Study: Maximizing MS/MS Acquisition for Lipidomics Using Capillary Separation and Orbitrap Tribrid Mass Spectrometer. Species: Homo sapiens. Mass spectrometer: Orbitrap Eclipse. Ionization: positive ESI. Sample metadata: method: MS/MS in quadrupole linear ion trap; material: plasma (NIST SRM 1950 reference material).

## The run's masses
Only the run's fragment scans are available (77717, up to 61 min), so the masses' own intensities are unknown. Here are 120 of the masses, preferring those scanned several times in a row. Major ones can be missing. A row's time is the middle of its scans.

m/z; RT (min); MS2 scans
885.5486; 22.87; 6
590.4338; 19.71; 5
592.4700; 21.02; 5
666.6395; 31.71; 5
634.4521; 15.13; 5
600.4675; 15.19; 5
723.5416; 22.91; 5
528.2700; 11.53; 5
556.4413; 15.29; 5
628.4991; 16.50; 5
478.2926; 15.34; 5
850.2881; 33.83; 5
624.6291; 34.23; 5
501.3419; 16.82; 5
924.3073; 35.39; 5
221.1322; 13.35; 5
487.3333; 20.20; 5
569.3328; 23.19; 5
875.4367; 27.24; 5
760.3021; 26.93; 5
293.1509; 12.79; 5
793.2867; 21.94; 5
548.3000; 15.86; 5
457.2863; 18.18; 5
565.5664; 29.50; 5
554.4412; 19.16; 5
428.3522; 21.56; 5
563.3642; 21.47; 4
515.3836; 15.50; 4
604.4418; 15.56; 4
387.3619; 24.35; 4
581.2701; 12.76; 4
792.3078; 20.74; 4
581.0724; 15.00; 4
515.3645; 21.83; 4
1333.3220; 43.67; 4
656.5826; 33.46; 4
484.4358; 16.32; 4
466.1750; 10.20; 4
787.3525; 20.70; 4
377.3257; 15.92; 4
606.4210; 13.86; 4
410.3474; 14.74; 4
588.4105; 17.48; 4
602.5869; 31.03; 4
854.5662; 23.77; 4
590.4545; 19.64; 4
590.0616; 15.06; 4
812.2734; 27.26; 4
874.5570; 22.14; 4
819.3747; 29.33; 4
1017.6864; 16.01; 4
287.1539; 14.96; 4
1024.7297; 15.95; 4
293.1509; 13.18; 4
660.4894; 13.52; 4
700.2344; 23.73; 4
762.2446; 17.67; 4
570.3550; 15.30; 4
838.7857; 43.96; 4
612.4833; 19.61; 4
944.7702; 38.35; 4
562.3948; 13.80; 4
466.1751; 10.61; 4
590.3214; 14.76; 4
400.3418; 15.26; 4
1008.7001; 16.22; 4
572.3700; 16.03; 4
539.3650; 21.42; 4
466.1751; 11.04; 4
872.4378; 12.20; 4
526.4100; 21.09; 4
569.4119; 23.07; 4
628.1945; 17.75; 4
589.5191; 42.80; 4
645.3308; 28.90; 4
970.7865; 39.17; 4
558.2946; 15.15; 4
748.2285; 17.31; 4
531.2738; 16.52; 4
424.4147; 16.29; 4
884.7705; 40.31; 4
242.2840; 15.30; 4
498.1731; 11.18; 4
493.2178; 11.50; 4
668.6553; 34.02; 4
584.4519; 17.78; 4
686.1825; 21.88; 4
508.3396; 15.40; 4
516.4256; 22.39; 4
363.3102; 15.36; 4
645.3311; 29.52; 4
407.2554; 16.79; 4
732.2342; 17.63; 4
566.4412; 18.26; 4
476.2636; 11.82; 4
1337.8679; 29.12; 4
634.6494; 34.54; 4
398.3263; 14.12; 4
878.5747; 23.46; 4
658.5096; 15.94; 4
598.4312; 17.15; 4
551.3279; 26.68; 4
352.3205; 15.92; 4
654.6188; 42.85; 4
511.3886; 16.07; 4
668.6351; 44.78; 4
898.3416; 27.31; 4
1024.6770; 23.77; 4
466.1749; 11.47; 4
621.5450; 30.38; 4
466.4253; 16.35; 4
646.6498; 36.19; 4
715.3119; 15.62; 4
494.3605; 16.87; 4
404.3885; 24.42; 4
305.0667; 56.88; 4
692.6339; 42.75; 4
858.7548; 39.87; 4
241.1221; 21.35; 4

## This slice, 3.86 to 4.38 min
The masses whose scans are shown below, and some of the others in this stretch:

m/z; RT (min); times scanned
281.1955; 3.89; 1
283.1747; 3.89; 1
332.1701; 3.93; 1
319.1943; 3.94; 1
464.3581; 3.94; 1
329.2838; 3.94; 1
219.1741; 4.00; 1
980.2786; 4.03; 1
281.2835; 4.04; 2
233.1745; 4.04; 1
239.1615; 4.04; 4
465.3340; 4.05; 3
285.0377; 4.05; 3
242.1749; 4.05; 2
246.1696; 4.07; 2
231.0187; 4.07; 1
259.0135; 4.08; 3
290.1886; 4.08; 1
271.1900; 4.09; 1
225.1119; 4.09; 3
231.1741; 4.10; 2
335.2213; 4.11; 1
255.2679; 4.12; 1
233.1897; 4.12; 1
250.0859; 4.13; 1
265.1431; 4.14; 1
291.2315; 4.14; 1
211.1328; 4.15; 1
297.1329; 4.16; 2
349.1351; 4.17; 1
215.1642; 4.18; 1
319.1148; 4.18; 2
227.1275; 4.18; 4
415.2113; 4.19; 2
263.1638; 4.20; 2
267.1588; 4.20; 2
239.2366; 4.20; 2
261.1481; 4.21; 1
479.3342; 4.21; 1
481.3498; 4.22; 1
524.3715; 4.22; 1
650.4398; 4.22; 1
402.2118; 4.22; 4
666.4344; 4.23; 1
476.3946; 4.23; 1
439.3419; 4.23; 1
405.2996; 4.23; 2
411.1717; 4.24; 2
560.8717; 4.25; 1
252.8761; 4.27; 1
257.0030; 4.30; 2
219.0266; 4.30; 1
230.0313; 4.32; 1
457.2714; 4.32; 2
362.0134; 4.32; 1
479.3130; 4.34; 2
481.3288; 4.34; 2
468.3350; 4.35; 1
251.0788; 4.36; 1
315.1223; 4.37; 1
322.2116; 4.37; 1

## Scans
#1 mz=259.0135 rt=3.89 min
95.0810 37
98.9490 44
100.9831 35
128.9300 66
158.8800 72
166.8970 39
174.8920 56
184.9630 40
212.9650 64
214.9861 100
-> No confident match or formula.

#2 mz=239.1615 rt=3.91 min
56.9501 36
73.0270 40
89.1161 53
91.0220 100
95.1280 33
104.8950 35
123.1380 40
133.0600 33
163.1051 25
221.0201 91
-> Unknown.

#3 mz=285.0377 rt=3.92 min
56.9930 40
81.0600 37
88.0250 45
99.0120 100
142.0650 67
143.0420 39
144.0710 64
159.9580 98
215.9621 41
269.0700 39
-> No confident match or formula.

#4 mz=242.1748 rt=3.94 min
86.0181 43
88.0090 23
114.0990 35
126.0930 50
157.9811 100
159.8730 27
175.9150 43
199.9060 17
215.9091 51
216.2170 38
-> Ion formula probably C13H24NO3+. This scan alone may not settle the call. Some main peaks are unassigned, so the spectrum may be mixed.

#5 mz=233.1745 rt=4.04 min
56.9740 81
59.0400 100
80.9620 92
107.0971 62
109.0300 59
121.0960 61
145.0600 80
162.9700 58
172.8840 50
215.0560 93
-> Not annotated.

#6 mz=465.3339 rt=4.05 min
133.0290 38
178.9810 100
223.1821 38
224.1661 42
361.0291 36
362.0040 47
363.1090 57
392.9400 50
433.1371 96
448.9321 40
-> Ion formula probably C26H50KO4+. This ion alone may not settle the call. Some main peaks are unassigned, so the spectrum may be mixed.

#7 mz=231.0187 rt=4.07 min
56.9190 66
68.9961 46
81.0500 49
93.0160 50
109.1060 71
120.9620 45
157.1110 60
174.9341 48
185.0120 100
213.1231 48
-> Mass differences fit CH2O2 to 185.0120.

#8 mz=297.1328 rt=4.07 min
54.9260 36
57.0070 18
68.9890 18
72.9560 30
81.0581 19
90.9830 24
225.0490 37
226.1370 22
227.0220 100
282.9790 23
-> No annotation.

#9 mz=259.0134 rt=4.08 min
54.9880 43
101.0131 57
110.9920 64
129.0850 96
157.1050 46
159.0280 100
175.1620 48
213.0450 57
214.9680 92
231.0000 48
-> No confident match or formula.

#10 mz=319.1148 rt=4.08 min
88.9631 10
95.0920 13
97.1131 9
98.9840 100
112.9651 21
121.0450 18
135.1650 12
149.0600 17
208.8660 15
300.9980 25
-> Not annotated.

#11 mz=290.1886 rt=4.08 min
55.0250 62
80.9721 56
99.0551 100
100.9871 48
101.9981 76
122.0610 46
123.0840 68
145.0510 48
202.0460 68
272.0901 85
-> Unknown.

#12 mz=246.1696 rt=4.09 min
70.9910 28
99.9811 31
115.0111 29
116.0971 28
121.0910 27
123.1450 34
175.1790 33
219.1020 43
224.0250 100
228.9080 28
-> Ion formula probably C12H24NO4+. This scan alone may not settle the call. Some main peaks are unassigned, so the spectrum may be mixed.

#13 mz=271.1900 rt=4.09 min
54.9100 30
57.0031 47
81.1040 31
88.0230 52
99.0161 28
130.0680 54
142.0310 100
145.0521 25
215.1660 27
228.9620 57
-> No confident match or formula.

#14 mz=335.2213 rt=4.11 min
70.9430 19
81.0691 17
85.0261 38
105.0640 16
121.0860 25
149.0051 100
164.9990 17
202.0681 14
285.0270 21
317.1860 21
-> Ion formula probably C20H31O4+.

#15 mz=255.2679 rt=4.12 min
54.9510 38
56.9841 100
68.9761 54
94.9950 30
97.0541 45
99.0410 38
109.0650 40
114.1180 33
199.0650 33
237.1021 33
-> No confident match or formula.

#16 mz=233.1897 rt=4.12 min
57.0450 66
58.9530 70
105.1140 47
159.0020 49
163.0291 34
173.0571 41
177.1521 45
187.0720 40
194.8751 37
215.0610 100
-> No confident match or formula.

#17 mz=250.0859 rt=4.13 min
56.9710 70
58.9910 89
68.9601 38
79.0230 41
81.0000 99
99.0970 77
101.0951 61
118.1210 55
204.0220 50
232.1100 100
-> Unknown.

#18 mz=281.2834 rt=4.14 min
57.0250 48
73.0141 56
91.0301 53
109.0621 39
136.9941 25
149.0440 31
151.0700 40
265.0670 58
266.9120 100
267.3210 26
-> Unknown.

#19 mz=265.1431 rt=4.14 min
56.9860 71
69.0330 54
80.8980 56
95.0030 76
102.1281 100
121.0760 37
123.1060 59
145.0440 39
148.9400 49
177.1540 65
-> Unknown.

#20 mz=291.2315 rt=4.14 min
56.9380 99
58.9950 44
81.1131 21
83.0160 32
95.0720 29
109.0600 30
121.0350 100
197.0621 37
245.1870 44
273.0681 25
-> Unknown.

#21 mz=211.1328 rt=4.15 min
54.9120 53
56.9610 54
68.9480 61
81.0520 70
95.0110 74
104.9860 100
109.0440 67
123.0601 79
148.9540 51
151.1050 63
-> Ion formula probably C12H19O3+. Some main peaks are unassigned, so the spectrum may be mixed.

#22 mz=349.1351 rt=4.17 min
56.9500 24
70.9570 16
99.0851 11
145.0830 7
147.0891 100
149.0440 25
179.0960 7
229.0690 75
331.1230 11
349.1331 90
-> Mass differences fit H2O to 331.1230.

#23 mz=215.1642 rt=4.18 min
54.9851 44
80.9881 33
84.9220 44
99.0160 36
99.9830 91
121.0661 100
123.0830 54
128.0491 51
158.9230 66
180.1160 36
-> Unassigned.

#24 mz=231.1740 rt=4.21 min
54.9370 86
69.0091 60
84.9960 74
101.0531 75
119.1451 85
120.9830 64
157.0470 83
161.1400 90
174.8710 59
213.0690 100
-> Unassigned.

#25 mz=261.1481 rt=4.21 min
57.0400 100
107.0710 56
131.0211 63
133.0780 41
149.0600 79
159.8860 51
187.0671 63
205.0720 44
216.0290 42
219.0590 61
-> No confident match or formula.

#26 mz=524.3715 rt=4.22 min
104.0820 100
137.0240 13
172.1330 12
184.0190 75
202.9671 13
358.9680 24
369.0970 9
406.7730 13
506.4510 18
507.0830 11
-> Ion formula probably C26H55NO7P+.

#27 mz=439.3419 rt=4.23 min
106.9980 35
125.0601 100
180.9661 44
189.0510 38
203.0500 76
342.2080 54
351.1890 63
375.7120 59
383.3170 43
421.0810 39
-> Ion formula probably C26H47O5+.

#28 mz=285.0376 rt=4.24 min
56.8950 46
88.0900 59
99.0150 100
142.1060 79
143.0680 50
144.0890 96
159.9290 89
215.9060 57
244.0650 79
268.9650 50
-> No confident match or formula.

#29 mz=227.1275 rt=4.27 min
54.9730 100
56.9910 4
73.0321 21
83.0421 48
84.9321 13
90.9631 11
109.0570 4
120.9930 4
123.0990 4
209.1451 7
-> The ion is C12H19O4+. This scan alone may not settle the call. Some main peaks are unassigned, so the spectrum may be mixed.

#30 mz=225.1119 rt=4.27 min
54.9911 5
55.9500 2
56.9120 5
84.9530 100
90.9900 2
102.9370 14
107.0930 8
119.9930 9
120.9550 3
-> The ion is C12H17O4+. This scan alone may not settle the call. Some main peaks are unassigned, so the spectrum may be mixed.

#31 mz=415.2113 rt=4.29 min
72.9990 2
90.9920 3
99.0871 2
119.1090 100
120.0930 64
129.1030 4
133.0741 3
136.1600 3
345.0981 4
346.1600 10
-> Ion formula probably C24H31O6+. This scan alone may not settle the call. Some main peaks are unassigned, so the spectrum may be mixed.

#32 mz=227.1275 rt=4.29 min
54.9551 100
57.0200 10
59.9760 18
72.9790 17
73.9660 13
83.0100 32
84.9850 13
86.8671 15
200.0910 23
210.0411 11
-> Ion formula probably C12H19O4+. This scan alone may not settle the call. Some main peaks are unassigned, so the spectrum may be mixed.

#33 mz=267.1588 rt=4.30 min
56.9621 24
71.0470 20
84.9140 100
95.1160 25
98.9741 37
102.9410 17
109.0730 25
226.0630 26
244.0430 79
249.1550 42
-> Unassigned.

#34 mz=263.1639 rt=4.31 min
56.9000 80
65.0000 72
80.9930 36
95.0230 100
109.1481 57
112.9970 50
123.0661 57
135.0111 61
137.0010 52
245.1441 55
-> Unassigned.

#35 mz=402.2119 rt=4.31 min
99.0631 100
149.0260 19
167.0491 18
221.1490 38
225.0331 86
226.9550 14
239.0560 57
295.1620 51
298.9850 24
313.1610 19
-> Reads as siloxane background ion. This scan alone may not settle the call.

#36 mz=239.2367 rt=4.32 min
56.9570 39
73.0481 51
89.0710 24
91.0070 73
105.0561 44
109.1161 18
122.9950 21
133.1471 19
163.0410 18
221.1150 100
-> No annotation.

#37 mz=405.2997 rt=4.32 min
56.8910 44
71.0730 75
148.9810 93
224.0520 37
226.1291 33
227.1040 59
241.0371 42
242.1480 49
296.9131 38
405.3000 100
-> No annotation.

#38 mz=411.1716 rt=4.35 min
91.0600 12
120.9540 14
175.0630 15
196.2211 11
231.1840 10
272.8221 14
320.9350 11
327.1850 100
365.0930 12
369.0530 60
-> Ion formula probably C17H32ClN2O5S+.

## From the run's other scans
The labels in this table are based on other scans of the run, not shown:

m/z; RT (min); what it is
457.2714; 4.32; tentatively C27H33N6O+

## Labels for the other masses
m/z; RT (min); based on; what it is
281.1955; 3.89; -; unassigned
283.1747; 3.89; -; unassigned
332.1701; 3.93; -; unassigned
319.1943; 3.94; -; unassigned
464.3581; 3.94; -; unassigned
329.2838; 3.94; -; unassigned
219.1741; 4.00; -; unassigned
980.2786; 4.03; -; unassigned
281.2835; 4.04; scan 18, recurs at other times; unassigned (perhaps background, or a peak's tail)
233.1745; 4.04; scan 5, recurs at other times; unassigned (perhaps background, or a peak's tail)
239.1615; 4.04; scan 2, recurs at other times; unassigned (perhaps background, or a peak's tail)
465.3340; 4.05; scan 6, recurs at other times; tentatively C26H50KO4+ (the spectrum may be mixed) (perhaps background, or a peak's tail)
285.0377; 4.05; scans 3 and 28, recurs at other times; unassigned (perhaps background, or a peak's tail)
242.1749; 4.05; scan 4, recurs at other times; tentatively C13H24NO3+ (the spectrum may be mixed) (perhaps background, or a peak's tail)
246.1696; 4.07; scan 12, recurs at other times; tentatively C12H24NO4+ (the spectrum may be mixed) (perhaps background, or a peak's tail)
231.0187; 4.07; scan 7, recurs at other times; unassigned (perhaps background, or a peak's tail)
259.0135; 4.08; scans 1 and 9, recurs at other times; unassigned (perhaps background, or a peak's tail)
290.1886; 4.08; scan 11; unassigned
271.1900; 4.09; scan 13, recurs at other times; unassigned (perhaps background, or a peak's tail)
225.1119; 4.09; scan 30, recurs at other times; probably C12H17O4+ (the spectrum may be mixed) (perhaps background, or a peak's tail)
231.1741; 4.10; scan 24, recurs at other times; unassigned (perhaps background, or a peak's tail)
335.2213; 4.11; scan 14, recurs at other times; tentatively C20H31O4+ (perhaps background, or a peak's tail)
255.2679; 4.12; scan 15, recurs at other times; unassigned (perhaps background, or a peak's tail)
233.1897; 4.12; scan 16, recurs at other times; unassigned (perhaps background, or a peak's tail)
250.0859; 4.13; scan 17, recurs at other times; unassigned (perhaps background, or a peak's tail)
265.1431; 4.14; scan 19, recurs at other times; unassigned (perhaps background, or a peak's tail)
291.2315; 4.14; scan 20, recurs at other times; unassigned (perhaps background, or a peak's tail)
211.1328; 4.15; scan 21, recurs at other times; tentatively C12H19O3+ (the spectrum may be mixed) (perhaps background, or a peak's tail)
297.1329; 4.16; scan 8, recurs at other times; unassigned (perhaps background, or a peak's tail)
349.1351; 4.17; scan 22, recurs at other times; unassigned (perhaps background, or a peak's tail)
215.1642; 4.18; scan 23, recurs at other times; unassigned (perhaps background, or a peak's tail)
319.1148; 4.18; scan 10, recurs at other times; unassigned (perhaps background, or a peak's tail)
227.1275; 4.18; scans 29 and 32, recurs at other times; probably C12H19O4+ (the spectrum may be mixed) (perhaps background, or a peak's tail)
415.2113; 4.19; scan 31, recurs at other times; tentatively C24H31O6+ (the spectrum may be mixed) (perhaps background, or a peak's tail)
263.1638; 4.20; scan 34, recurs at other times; unassigned (perhaps background, or a peak's tail)
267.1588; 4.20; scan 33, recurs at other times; unassigned (perhaps background, or a peak's tail)
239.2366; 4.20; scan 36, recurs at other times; unassigned (perhaps background, or a peak's tail)
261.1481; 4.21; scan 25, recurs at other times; unassigned (perhaps background, or a peak's tail)
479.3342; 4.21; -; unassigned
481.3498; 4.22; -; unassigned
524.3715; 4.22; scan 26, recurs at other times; tentatively C26H55NO7P+ (perhaps background, or a peak's tail)
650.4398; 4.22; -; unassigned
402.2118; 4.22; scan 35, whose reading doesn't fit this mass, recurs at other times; unassigned (perhaps background, or a peak's tail)
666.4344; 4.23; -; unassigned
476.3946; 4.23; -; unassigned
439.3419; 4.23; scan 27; tentatively C26H47O5+
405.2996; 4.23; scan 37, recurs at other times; unassigned (perhaps background, or a peak's tail)
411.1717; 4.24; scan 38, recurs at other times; tentatively C17H32ClN2O5S+ (perhaps background, or a peak's tail)
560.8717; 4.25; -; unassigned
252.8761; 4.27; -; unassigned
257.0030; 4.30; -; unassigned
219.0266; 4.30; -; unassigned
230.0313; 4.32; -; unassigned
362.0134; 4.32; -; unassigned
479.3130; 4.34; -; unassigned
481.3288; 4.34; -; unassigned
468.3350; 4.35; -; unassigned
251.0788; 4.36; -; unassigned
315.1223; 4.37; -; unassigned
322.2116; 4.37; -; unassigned